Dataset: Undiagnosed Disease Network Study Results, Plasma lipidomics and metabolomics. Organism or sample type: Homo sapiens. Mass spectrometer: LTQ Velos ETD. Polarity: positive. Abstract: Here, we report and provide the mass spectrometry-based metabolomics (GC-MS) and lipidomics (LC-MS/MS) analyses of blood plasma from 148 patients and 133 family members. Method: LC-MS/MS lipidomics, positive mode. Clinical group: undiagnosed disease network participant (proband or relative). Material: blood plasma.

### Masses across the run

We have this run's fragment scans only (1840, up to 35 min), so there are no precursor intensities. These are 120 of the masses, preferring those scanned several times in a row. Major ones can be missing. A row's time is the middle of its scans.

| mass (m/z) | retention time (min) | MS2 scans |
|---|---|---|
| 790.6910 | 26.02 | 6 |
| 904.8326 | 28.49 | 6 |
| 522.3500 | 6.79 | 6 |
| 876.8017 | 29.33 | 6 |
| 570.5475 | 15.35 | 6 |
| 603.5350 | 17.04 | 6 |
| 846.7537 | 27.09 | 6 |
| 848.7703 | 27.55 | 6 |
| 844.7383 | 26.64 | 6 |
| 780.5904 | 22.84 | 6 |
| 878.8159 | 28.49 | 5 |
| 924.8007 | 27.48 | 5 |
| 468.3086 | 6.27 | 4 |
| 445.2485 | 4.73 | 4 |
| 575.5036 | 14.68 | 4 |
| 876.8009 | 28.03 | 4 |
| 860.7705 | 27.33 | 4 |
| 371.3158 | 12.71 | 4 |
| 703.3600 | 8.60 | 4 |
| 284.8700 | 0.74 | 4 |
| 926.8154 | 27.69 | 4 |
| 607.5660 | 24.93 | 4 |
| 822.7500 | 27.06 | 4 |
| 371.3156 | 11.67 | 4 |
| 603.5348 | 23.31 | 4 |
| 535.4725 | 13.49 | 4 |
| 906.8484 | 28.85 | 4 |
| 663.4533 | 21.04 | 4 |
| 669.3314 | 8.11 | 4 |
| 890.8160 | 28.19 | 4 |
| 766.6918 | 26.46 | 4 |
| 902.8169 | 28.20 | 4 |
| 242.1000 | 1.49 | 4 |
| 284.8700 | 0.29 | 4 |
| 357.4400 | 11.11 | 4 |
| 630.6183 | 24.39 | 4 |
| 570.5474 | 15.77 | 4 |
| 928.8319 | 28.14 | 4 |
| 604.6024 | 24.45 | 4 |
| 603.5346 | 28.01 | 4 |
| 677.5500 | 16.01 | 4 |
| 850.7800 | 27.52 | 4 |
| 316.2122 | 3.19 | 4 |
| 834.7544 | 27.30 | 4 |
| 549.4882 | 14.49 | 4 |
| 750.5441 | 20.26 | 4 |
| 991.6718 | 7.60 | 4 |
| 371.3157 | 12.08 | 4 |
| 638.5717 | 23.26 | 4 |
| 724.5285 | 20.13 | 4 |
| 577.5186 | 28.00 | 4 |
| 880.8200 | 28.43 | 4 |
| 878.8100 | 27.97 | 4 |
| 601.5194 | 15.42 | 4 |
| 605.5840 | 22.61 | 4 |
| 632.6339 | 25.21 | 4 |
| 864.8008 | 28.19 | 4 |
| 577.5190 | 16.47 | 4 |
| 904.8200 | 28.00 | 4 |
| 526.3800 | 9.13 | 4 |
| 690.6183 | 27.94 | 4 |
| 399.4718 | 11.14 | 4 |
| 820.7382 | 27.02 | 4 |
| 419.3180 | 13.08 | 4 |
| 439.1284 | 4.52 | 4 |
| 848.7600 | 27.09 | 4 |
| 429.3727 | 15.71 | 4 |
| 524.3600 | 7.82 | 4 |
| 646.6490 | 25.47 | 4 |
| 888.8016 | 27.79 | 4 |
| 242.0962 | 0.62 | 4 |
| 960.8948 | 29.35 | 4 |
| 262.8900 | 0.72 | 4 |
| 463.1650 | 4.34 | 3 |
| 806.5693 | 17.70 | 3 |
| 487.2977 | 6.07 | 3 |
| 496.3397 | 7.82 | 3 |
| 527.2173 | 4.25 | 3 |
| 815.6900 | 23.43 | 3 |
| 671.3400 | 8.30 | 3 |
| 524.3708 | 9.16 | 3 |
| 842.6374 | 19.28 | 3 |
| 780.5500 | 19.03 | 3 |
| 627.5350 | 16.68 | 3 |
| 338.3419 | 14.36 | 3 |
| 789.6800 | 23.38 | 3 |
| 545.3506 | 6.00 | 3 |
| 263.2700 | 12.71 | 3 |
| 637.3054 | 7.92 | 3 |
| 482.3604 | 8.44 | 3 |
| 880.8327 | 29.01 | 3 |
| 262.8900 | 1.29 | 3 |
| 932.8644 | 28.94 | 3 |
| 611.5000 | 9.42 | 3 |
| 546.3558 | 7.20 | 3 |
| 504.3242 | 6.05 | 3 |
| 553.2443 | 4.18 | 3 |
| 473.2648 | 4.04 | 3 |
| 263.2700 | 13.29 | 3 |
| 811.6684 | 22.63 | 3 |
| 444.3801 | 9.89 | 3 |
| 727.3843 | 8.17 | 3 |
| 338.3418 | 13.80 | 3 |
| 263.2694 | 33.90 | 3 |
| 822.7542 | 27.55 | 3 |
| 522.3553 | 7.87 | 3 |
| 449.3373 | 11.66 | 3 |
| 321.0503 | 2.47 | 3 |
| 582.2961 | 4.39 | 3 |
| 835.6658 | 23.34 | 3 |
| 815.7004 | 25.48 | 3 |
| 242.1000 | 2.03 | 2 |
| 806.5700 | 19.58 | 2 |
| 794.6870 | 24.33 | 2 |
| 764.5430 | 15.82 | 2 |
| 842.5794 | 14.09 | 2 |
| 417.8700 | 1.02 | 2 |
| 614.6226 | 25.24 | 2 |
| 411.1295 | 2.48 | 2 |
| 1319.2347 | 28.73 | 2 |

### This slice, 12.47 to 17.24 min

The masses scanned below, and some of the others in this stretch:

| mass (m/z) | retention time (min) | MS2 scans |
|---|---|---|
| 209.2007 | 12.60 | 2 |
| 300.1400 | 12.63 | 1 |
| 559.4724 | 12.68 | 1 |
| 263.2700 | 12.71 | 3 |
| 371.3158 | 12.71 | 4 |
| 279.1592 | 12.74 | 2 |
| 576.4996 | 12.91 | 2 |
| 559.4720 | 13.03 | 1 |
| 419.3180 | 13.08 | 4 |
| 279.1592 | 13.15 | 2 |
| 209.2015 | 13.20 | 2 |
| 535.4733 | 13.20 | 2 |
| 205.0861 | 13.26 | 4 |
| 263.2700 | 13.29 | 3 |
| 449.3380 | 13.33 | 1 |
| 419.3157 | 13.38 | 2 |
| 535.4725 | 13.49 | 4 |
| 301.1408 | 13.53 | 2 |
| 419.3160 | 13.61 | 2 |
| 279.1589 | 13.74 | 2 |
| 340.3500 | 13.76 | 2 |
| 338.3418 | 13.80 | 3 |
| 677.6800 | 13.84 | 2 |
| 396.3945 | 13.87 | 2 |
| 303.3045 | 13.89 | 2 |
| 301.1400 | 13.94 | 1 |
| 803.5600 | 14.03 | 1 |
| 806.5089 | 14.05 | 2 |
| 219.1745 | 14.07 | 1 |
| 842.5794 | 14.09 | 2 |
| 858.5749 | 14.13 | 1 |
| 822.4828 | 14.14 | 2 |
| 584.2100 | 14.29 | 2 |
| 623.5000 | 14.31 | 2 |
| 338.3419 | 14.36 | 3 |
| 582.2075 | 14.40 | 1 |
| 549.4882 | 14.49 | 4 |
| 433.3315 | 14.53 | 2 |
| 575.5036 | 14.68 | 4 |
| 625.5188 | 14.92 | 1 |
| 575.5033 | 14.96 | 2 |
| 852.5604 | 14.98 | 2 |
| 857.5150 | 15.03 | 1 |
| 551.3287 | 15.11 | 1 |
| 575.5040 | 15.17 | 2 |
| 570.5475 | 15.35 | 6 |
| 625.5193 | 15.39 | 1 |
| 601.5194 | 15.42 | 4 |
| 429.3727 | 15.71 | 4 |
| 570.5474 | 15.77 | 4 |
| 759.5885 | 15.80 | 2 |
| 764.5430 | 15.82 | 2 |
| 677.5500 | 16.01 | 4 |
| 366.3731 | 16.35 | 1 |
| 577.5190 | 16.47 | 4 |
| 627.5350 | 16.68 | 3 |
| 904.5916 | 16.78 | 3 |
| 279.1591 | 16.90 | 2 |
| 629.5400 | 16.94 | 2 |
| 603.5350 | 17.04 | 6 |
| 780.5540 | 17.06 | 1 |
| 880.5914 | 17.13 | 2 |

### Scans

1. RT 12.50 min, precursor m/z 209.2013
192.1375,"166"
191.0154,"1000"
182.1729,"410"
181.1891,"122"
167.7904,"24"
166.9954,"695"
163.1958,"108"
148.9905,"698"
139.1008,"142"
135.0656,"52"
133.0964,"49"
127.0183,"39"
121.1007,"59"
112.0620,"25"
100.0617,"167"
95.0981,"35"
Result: Precursor loses CH2O2 to 163.1958. Fragments with one fitting formula: 121.1007 C9H13+.

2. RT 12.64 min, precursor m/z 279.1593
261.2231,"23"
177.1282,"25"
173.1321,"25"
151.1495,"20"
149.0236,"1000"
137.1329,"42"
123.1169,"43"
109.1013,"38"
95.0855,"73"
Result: Ion C16H23O4+, likely [M+H]+ of C16H22O4; structure open. Likely class: Benzene and substituted derivatives.
Fragment ions:
95.0855 C7H11+
123.1169 C9H15+
137.1329 C10H17+
149.0236 C8H5O3+

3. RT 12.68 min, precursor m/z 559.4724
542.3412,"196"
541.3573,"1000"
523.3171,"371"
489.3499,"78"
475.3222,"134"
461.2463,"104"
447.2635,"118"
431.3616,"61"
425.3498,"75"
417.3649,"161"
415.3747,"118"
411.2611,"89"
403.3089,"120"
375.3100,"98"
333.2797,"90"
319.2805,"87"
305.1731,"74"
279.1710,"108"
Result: Ion formula probably C36H63O4+. A better scan would help confirm this. Much of the strong signal is not assigned to this ion.

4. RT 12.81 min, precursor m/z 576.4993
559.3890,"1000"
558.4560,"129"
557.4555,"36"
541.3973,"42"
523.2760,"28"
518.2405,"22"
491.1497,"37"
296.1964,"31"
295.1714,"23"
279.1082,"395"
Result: Ion formula probably C36H66NO4+. A better scan would help confirm this. Much of the strong signal is not assigned to this ion.

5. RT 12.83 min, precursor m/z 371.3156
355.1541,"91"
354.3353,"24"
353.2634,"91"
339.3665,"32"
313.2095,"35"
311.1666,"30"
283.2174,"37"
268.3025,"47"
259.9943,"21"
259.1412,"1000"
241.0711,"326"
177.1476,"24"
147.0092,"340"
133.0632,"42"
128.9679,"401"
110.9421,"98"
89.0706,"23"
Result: Ion formula C22H43O4+; adduct and structure open. A better scan would help confirm this. Much of the strong signal is not assigned to this ion.

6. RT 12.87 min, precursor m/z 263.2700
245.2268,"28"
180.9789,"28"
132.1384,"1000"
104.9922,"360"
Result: Ion formula probably C14H35N2O2+. A better scan would help confirm this.
Fragment ions:
132.1384 C7H18NO+

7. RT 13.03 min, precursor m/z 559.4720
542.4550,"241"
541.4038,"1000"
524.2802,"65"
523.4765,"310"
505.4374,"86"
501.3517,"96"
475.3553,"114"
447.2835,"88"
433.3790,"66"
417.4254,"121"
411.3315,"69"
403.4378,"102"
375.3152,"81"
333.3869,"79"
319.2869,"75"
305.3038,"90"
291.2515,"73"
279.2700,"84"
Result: Ion formula probably C36H63O4+. A better scan would help confirm this. Much of the strong signal is not assigned to this ion.

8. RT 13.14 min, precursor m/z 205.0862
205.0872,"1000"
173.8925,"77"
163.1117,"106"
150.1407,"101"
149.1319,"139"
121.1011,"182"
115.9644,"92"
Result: Ion formula probably C12H13O3+. A better scan would help confirm this.

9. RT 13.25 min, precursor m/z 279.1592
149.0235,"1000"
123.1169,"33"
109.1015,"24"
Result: [M+H]+ of C16H22O4; a weak lead is Dibutyl phthalate, CCCCOC(=O)c1ccccc1C(=O)OCCCC or something close to it. Likely class: Benzene and substituted derivatives.
Fragment ions:
149.0235 C8H5O3+

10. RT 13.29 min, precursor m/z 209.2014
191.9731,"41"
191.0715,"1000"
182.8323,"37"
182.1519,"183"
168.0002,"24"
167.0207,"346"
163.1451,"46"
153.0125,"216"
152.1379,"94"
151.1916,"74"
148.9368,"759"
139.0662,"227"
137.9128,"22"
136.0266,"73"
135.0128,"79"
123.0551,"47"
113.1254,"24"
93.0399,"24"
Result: Ion formula C13H25N2+; adduct and structure open. A better scan would help confirm this. Much of the strong signal is not assigned to this ion.

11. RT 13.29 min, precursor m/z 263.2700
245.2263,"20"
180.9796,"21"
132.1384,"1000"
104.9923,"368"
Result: Ion formula probably C14H35N2O2+. A better scan would help confirm this.
Fragment ions:
132.1384 C7H18NO+

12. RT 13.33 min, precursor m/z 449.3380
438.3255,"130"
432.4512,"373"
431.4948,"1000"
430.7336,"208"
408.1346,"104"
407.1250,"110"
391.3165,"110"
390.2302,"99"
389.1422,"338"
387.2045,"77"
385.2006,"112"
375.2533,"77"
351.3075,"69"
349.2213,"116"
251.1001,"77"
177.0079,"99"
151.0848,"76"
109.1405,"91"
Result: Ion formula probably C26H45N2O4+. A better scan would help confirm this. Much of the strong signal is not assigned to this ion.

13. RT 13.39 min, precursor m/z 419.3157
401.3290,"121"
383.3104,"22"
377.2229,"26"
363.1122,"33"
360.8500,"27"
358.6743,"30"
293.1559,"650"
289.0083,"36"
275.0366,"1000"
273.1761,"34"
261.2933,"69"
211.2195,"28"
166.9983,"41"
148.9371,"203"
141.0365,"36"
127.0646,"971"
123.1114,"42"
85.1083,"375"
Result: Ion formula C26H43O4+; adduct and structure open. A better scan would help confirm this. Much of the strong signal is not assigned to this ion.

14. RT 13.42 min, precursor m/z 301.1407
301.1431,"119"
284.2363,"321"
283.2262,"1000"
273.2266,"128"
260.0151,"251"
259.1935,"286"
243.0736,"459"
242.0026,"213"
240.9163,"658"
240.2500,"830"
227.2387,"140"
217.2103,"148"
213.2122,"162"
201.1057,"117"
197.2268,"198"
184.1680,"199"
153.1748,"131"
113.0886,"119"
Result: Ion formula C16H22NaO4+; adduct and structure open. Another ion of the same compound would help confirm this. Much of the strong signal is not assigned to this ion.

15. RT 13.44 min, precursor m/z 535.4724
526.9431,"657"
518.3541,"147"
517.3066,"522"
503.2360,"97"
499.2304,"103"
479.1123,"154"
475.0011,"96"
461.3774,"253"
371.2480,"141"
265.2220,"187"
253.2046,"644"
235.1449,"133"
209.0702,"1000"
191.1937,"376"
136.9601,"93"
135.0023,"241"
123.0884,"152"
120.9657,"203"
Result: Ion formula C34H63O4+; adduct and structure open. A better scan would help confirm this. Much of the strong signal is not assigned to this ion.

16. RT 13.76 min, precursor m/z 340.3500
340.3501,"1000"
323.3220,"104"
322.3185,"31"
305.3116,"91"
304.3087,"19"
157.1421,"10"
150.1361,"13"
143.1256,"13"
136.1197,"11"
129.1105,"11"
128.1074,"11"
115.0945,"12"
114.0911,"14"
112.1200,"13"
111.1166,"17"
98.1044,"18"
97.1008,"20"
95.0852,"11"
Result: Fragments with one fitting formula: 128.1074 C7H14NO+, 111.1166 C8H15+, 97.1008 C7H13+, 95.0852 C7H11+.

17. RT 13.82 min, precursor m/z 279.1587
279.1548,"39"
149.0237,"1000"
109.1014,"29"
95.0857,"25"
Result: [M+H]+ of C16H22O4; a weak lead is Dibutyl phthalate, CCCCOC(=O)c1ccccc1C(=O)OCCCC or something close to it. Likely class: Benzene and substituted derivatives.
Fragment ions:
149.0237 C8H5O3+

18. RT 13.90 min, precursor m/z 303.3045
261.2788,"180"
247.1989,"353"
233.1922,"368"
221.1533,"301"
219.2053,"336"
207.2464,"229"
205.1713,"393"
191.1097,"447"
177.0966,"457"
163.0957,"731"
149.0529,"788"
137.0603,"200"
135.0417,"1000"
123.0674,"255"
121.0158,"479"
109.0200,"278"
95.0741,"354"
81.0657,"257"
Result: Ion formula C22H39+; adduct and structure open. A better scan would help confirm this. Much of the strong signal is not assigned to this ion.

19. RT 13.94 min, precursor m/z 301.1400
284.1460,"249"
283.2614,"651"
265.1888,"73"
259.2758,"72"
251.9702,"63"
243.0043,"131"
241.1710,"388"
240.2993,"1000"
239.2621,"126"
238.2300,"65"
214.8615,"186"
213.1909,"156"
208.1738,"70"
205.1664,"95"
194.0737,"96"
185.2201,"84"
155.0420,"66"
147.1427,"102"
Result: Ion formula probably C16H22NaO4+. A better scan would help confirm this. Much of the strong signal is not assigned to this ion.

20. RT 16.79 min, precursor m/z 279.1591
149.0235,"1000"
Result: Ion C16H23O4+, likely [M+H]+ of C16H22O4; structure open. Likely class: Benzene and substituted derivatives.
Possible structures for C16H22O4 [M+H]+ (probability):
Dibutyl phthalate, CCCCOC(=O)c1ccccc1C(=O)OCCCC 0.27
Diisobutyl phthalate, CC(C)COC(=O)c1ccccc1C(=O)OCC(C)C 0.06
Octyl hydrogen phthalate, CCCCCCCCOC(=O)c1ccccc1C(=O)O 0.06
other 0.61
Fragment ions:
149.0235 C8H5O3+

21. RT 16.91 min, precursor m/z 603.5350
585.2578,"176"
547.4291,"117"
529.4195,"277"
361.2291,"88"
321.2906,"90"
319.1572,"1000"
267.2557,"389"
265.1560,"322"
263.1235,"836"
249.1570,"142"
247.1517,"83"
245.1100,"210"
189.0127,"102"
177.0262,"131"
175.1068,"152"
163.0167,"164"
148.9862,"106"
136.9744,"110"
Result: Ion formula probably C39H71O4+. Much of the strong signal is not assigned to this ion.

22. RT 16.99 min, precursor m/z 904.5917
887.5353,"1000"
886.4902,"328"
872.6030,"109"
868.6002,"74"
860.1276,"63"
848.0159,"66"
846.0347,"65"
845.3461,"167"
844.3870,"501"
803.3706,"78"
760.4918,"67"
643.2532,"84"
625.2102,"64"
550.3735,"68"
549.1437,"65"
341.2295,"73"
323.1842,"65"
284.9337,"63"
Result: Ion formula probably C47H87NO13P+. Much of the strong signal is not assigned to this ion.

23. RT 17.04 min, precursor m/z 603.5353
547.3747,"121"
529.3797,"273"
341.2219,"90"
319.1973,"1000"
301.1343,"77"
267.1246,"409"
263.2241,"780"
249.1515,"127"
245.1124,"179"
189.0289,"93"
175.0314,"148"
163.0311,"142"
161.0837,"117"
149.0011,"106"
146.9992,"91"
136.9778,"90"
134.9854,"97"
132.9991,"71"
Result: Ion formula probably C39H71O4+. Much of the strong signal is not assigned to this ion.

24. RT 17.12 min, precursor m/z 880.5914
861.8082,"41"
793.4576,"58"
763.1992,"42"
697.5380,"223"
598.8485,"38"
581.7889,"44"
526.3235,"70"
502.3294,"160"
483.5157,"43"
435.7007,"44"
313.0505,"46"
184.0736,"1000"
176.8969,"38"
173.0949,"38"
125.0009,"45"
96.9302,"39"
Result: Ion formula probably C45H87NO13P+. A better scan would help confirm this.
Fragment ions:
125.0009 C2H6O4P+
184.0736 C5H15NO4P+
483.5157 C32H67O2+
502.3294 C26H49NO6P+

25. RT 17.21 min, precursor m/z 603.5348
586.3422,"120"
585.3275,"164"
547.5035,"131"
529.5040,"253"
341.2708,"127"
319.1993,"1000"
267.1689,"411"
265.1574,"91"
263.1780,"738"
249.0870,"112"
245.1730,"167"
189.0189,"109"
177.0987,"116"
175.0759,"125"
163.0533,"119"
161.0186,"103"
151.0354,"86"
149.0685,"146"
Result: Ion formula probably C39H71O4+. Much of the strong signal is not assigned to this ion.

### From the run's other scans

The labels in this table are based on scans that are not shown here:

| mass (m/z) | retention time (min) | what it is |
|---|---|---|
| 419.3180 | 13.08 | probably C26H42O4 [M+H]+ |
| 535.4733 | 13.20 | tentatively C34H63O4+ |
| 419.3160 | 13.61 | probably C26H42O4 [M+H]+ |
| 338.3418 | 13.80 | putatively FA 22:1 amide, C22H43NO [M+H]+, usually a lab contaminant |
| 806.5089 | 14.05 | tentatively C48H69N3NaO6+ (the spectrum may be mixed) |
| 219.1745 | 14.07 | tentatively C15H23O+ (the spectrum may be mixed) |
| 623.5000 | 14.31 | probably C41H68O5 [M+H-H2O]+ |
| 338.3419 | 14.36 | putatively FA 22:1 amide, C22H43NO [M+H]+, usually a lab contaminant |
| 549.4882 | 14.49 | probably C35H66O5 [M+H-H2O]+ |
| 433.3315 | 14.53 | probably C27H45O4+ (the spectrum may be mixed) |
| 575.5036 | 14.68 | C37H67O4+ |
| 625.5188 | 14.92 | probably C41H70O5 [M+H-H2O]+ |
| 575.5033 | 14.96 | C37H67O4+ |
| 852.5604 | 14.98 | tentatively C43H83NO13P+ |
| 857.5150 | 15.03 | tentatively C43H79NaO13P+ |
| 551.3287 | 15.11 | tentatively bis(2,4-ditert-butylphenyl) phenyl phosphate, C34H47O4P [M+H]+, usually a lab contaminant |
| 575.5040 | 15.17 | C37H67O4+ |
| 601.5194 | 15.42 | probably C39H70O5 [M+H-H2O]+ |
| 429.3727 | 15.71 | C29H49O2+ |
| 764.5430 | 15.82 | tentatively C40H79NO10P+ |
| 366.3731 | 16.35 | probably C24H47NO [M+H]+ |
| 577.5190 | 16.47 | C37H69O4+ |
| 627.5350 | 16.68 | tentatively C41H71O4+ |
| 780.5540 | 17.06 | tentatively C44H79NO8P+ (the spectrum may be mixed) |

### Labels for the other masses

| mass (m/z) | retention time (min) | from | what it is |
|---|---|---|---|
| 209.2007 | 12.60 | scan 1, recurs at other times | unknown (perhaps background, or a peak's tail) |
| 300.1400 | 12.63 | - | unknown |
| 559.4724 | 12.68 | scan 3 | tentatively C36H63O4+ (the spectrum may be mixed) |
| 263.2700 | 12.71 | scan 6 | tentatively C14H35N2O2+ |
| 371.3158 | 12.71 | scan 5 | probably C22H43O4+ (the spectrum may be mixed) |
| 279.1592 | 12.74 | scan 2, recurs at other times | probably C16H22O4 [M+H]+ (perhaps background, or a peak's tail) |
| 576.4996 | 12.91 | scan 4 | tentatively C36H66NO4+ (the spectrum may be mixed) |
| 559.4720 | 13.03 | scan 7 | tentatively C36H63O4+ (the spectrum may be mixed) |
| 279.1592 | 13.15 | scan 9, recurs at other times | tentatively Dibutyl phthalate or an isomer, C16H22O4 [M+H]+, usually a lab contaminant (perhaps background, or a peak's tail) |
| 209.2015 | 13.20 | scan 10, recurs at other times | probably C13H25N2+ (the spectrum may be mixed) (perhaps background, or a peak's tail) |
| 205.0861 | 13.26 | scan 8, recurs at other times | tentatively C12H13O3+ (perhaps background, or a peak's tail) |
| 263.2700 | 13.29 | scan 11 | tentatively C14H35N2O2+ |
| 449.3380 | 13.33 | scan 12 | tentatively C26H45N2O4+ (the spectrum may be mixed) |
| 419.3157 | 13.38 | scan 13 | probably C26H43O4+ (the spectrum may be mixed) |
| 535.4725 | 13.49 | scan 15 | probably C34H63O4+ (the spectrum may be mixed) |
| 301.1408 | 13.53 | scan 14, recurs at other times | probably C16H22NaO4+ (the spectrum may be mixed) (perhaps background, or a peak's tail) |
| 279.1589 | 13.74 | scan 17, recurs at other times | tentatively Dibutyl phthalate or an isomer, C16H22O4 [M+H]+, usually a lab contaminant (perhaps background, or a peak's tail) |
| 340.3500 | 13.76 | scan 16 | unknown |
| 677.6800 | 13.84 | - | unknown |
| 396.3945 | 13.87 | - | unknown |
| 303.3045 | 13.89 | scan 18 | probably C22H39+ (the spectrum may be mixed) |
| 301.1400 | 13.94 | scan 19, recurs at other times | tentatively C16H22NaO4+ (the spectrum may be mixed) (perhaps background, or a peak's tail) |
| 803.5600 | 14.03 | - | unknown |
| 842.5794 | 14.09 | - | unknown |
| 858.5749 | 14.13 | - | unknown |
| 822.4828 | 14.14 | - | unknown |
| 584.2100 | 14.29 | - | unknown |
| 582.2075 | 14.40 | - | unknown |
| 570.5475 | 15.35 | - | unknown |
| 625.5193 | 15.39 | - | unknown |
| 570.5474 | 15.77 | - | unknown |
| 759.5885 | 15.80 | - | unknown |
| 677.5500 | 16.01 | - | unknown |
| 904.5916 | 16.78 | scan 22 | tentatively C47H87NO13P+ (the spectrum may be mixed) |
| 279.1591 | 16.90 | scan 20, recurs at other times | probably C16H22O4 [M+H]+ (perhaps background, or a peak's tail) |
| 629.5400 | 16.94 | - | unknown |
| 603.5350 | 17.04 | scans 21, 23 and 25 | tentatively C39H71O4+ (the spectrum may be mixed) |
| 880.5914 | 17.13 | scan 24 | tentatively C45H87NO13P+ |